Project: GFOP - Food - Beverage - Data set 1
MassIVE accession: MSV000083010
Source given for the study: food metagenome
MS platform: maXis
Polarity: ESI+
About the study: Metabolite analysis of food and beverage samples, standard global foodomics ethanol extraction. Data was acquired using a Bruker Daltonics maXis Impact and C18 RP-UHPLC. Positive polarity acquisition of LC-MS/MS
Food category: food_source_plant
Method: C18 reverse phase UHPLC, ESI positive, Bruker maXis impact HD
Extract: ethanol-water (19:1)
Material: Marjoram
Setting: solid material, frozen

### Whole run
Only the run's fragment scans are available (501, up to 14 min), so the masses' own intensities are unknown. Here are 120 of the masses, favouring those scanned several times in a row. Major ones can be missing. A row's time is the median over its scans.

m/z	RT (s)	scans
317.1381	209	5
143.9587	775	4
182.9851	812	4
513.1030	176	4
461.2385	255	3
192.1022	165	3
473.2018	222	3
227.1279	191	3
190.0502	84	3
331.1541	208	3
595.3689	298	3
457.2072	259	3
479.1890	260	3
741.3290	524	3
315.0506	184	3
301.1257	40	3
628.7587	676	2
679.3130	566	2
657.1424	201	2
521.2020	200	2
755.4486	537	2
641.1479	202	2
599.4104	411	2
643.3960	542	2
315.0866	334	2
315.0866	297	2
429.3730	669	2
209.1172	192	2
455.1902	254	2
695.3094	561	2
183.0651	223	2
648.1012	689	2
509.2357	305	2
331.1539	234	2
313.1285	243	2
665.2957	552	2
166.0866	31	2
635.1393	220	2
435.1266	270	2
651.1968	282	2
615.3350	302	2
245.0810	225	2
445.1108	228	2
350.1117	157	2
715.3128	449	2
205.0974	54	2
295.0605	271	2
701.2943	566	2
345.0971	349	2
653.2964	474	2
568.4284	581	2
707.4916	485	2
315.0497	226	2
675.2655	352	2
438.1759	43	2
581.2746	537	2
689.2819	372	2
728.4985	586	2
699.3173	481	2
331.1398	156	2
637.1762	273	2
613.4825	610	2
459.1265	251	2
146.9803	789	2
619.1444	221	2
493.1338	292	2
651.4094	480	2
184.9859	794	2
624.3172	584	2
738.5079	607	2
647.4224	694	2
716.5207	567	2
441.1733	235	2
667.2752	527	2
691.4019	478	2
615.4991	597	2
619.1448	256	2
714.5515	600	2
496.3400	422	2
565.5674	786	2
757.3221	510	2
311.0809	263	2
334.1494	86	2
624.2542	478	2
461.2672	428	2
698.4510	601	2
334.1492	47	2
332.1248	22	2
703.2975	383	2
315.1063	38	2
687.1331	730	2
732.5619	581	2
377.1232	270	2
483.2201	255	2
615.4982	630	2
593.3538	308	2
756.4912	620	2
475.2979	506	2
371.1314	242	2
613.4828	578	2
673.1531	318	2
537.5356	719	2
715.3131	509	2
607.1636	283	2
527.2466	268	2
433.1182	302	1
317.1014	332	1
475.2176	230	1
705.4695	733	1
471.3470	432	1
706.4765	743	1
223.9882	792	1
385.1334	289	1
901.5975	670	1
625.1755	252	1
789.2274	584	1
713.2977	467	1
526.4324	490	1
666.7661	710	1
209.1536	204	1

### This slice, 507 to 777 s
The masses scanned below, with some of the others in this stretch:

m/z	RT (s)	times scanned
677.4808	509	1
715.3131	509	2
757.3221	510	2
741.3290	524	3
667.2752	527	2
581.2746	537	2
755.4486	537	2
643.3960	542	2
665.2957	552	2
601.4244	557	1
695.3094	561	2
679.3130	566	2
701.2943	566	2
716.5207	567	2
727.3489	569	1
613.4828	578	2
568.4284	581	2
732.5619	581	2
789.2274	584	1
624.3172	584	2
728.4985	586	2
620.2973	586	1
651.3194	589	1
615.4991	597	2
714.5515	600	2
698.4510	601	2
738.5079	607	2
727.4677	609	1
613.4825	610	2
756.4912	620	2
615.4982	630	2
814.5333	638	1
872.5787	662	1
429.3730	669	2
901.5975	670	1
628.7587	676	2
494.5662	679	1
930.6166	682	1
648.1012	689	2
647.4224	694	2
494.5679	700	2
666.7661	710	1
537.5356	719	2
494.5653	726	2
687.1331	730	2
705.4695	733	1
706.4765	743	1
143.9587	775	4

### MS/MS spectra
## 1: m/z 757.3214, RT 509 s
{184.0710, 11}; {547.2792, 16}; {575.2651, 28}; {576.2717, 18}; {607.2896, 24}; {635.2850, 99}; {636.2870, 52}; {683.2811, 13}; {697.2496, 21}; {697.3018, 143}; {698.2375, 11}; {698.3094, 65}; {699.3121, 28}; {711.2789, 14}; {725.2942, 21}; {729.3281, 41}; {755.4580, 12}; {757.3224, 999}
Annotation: Precursor loses CO to 729.3281, C2H4O2 to 697.3018.

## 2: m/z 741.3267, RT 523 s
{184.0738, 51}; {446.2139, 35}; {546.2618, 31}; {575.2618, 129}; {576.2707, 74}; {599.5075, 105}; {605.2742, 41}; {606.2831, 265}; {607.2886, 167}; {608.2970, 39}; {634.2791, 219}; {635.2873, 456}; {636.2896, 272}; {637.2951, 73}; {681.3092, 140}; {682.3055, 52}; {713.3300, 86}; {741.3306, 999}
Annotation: Tentative composition C43H49O11+. This ion alone may not settle the call. Confidence 0.60.
Fragment ions:
m/z 605.2742 C35H41O9+
m/z 606.2831 C35H42O9+•
m/z 634.2791 C36H42O10+•
m/z 635.2873 C36H43O10+
m/z 681.3092 C41H45O9+ (C2H4O2 lost)
m/z 741.3306 C43H49O11+ (precursor)

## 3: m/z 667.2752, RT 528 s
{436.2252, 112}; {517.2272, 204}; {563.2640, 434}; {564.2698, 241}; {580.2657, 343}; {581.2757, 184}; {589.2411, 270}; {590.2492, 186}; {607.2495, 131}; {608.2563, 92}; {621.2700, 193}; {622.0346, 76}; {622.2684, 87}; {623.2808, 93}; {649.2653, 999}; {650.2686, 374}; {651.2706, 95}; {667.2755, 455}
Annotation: Likely formula C37H38N4O8 ([M+H]+, ion C37H39N4O8+). Confidence 0.96.
Possible structures for C37H38N4O8 [M+H]+ (probability):
13% C=CC1=C(C)C2=NC1=CC1=NC(=C(CC)C1=CO)C=C1N=C3C(=C1C)C(=O)OC(O)(C(=O)OC)C3=C1NC(=C2)C(C)C1CCC(=O)OCC
87% not listed
Fragment ions:
m/z 517.2272 C34H31NO4+•
m/z 581.2757 C34H37N4O5+ (C3H2O3 lost)
m/z 589.2411 C32H35N3O8+•
m/z 590.2492 C32H36N3O8+ (C5H3N lost)
m/z 621.2700 C36H37N4O6+ (CH2O2 lost)
m/z 649.2653 C37H37N4O7+ (H2O lost)
m/z 667.2755 C37H39N4O8+ (precursor)

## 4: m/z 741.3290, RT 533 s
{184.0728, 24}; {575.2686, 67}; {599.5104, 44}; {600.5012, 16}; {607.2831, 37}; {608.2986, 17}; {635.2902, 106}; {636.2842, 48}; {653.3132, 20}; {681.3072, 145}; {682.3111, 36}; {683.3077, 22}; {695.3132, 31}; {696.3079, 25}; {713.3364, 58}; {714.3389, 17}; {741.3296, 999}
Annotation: Precursor loses CO to 713.3364, CH3NO to 696.3079, C2H4O2 to 681.3072.

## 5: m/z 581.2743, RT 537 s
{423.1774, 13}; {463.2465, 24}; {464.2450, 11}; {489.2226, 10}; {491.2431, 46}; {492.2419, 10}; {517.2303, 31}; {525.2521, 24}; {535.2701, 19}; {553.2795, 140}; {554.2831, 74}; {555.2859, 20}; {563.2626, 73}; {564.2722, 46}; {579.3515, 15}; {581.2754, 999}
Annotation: Likely formula C34H36N4O5 ([M+H]+, ion C34H37N4O5+).

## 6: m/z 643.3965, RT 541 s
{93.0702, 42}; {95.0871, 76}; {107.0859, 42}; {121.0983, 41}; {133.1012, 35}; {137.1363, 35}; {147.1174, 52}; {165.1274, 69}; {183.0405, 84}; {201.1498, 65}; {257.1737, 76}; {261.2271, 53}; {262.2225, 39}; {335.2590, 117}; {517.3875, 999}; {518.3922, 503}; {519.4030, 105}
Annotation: By mass alone: 165.1274 C11H17O+, 147.1174 C11H15+.

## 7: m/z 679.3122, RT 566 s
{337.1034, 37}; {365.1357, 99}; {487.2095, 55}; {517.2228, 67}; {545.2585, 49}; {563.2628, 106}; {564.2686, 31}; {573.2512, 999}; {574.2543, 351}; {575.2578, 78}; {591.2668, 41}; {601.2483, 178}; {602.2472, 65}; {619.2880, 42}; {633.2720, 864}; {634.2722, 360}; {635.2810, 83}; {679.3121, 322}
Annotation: Tentative composition C39H43N4O7+. Confidence 0.70.
Fragment ions:
m/z 365.1357 C17H21N2O7+
m/z 563.2628 C31H37N3O7+•
m/z 573.2512 C35H33N4O4+
m/z 601.2483 C38H35NO6+•
m/z 633.2720 C37H37N4O6+ (C2H6O lost)
m/z 679.3121 C39H43N4O7+ (precursor)

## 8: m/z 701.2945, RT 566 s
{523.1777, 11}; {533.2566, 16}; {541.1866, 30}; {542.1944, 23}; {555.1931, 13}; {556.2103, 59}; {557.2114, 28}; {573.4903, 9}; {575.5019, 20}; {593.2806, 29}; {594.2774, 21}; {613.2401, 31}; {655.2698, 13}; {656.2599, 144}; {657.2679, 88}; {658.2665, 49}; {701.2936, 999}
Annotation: Tentative composition C39H42N4NaO7+. This ion alone may not settle the call. Confidence 0.69.
Fragment ions:
m/z 541.1866 C31H26N4NaO4+
m/z 593.2806 C38H38N2NaO3+
m/z 656.2599 C37H37N4NaO6+•
m/z 657.2679 C37H38N4NaO6+ (C2H4O lost)
m/z 658.2665 C38H39N2NaO7+•
m/z 701.2936 C39H42N4NaO7+ (precursor)

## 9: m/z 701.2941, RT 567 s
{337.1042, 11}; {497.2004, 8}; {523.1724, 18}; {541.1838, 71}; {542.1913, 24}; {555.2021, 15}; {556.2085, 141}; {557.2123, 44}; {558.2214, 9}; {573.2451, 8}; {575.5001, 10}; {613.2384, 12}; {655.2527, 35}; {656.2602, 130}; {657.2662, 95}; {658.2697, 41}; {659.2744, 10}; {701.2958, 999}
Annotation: Tentative composition C39H42N4NaO7+. This ion alone may not settle the call. Confidence 0.69.
Fragment ions:
m/z 542.1913 C28H29N3NaO7+
m/z 555.2021 C32H28N4NaO4+
m/z 558.2214 C29H33N3NaO7+
m/z 655.2527 C37H36N4NaO6+ (C2H6O lost)
m/z 656.2602 C37H37N4NaO6+•
m/z 701.2958 C39H42N4NaO7+ (precursor)

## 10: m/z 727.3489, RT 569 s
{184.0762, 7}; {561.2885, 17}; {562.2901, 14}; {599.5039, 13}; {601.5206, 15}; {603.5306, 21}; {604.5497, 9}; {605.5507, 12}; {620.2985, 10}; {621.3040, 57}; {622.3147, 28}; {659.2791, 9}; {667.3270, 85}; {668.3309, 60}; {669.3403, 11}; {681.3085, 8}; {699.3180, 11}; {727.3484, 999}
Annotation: Precursor loses C2H4 to 699.3180, C2H4O2 to 667.3270.

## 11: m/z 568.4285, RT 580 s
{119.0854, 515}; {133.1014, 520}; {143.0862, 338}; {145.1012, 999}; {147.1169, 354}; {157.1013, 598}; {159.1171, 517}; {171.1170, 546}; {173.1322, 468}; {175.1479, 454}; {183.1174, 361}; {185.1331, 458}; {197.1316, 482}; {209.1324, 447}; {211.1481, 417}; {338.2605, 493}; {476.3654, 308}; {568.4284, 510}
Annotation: Candidate ion formulas, none certain: C36H59NO2P+ 0.13. By mass alone: 173.1322 C13H17+, 171.1170 C13H15+, 159.1171 C12H15+, 157.1013 C12H13+, 147.1169 C11H15+, 145.1012 C11H13+, 143.0862 C11H11+, 133.1014 C10H13+, 119.0854 C9H11+.

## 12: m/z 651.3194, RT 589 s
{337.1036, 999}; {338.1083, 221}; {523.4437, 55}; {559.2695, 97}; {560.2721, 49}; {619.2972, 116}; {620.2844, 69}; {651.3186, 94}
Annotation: The ion is C38H43N4O6+. This scan alone may not settle the call.

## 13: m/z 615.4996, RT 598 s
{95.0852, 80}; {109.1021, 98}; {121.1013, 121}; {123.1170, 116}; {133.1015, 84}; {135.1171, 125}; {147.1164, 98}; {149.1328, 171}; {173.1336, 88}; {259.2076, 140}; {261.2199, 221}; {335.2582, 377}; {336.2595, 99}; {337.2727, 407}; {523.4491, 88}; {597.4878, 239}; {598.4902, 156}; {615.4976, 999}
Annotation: The ion is C39H67O5+. Confidence 1.00. Class: Glycerolipids.
Fragment ions:
m/z 95.0852 C7H11+
m/z 109.1021 C8H13+
m/z 121.1013 C9H13+
m/z 123.1170 C9H15+
m/z 133.1015 C10H13+
m/z 135.1171 C10H15+
m/z 147.1164 C11H15+
m/z 149.1328 C11H17+
m/z 173.1336 C13H17+
m/z 335.2582 C21H35O3+
m/z 597.4878 C39H65O4+ (H2O lost)
m/z 615.4976 C39H67O5+ (precursor)

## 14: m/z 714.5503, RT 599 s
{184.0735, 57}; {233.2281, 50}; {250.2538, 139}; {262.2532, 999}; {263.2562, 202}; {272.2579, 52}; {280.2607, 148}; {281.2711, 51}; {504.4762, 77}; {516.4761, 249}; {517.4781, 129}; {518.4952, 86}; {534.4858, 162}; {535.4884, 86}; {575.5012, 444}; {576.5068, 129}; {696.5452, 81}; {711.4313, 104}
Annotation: Tentatively the lipid HexCer 34:2;O3 (C40H75NO9, [M+H]+). Confidence 0.53.
Fragment ions:
m/z 250.2538 C17H32N+
m/z 262.2532 C18H32N+
m/z 517.4781 C38H61+
m/z 518.4952 C34H64NO2+
m/z 535.4884 C38H63O+

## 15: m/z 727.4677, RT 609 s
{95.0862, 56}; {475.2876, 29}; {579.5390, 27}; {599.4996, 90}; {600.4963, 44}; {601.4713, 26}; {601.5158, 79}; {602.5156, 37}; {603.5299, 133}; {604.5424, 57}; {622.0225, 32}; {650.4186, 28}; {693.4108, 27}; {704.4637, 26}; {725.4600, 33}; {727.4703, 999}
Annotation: Tentative composition C41H69NaO7P+. This ion alone may not settle the call.

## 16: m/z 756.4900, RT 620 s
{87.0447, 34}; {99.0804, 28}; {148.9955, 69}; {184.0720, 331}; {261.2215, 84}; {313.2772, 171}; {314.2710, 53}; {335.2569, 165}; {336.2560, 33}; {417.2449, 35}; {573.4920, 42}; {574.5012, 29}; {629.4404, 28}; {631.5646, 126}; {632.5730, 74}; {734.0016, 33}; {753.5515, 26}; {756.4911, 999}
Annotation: By mass alone: 99.0804 C6H11O+, 87.0447 C4H7O2+.

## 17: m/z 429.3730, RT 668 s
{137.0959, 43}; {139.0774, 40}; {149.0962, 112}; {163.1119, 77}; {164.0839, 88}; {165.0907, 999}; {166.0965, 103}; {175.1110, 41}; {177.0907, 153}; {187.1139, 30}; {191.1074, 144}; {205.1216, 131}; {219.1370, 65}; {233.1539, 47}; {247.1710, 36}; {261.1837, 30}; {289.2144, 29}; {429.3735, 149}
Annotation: Likely formula C29H48O2 ([M+H]+, ion C29H49O2+). Confidence 0.73.
Fragment ions:
m/z 137.0959 C9H13O+
m/z 149.0962 C10H13O+
m/z 163.1119 C11H15O+
m/z 165.0907 C10H13O2+
m/z 177.0907 C11H13O2+
m/z 191.1074 C12H15O2+
m/z 233.1539 C15H21O2+
m/z 429.3735 C29H49O2+ (precursor)

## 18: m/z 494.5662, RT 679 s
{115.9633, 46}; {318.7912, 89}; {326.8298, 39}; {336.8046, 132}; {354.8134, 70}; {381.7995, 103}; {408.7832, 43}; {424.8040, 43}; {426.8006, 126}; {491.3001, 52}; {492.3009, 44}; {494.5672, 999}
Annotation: Reads as inorganic or metal-containing ion. Confidence 0.80.

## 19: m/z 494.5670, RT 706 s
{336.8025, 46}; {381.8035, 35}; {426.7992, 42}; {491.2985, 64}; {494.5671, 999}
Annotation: Reads as inorganic or metal-containing ion. Confidence 0.80.

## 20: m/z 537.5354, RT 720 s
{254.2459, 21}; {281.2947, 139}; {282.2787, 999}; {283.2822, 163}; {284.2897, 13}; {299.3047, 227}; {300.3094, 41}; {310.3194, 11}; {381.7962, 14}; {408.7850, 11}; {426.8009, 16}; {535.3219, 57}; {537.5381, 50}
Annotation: Tentatively N-[2-(hexadecanoylamino)ethyl]hexadecanamide, CCCCCCCCCCCCCCCC(=O)NCCNC(=O)CCCCCCCCCCCCCCC or a related isomer (C34H68N2O2, [M+H]+). Confidence 0.64.
Fragment ions:
m/z 281.2947 C18H37N2+
m/z 282.2787 C18H36NO+
m/z 537.5381 C34H69N2O2+ (precursor)

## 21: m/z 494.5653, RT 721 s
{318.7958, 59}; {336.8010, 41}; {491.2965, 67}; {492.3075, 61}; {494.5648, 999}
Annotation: Tentative composition C34H72N+. This scan alone may not settle the call.

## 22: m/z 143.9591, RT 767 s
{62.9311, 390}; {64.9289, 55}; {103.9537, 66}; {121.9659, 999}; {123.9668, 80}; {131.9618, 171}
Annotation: Reads as inorganic or metal-containing ion. Confidence 0.80.

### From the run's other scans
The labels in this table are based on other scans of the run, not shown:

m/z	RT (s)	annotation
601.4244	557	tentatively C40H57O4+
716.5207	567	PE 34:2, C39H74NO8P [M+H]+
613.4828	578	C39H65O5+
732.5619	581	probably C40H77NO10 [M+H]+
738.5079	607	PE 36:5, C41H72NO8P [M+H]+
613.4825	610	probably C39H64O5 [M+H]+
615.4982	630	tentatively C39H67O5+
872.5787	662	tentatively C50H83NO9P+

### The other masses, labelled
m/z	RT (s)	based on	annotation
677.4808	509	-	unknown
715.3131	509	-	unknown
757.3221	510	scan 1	unknown
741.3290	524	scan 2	tentatively C43H49O11+
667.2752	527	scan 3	probably C37H38N4O8 [M+H]+
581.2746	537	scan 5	probably C34H36N4O5 [M+H]+
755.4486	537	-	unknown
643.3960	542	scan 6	unknown
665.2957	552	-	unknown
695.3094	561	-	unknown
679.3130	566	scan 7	tentatively C39H43N4O7+
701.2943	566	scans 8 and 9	tentatively C39H42N4NaO7+
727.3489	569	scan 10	unknown
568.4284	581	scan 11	unknown
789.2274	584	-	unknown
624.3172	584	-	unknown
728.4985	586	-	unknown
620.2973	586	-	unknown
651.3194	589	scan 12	probably C38H43N4O6+
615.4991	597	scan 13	C39H67O5+
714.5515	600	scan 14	tentatively HexCer 34:2;O3, C40H75NO9 [M+H]+
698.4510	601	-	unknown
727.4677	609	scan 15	tentatively C41H69NaO7P+
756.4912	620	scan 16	unknown
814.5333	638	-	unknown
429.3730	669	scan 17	probably C29H48O2 [M+H]+
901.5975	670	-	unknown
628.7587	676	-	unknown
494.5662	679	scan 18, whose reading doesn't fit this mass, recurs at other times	unknown (perhaps background, or a peak's tail)
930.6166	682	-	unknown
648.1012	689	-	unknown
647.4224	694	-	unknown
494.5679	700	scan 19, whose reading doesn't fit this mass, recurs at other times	unknown (perhaps background, or a peak's tail)
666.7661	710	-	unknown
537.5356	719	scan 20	tentatively N-[2-(hexadecanoylamino)ethyl]hexadecanamide or an isomer, C34H68N2O2 [M+H]+, usually a lab contaminant
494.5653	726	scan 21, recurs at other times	tentatively C34H72N+ (perhaps background, or a peak's tail)
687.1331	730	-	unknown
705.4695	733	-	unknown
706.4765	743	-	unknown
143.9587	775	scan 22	probably an inorganic or metal-containing ion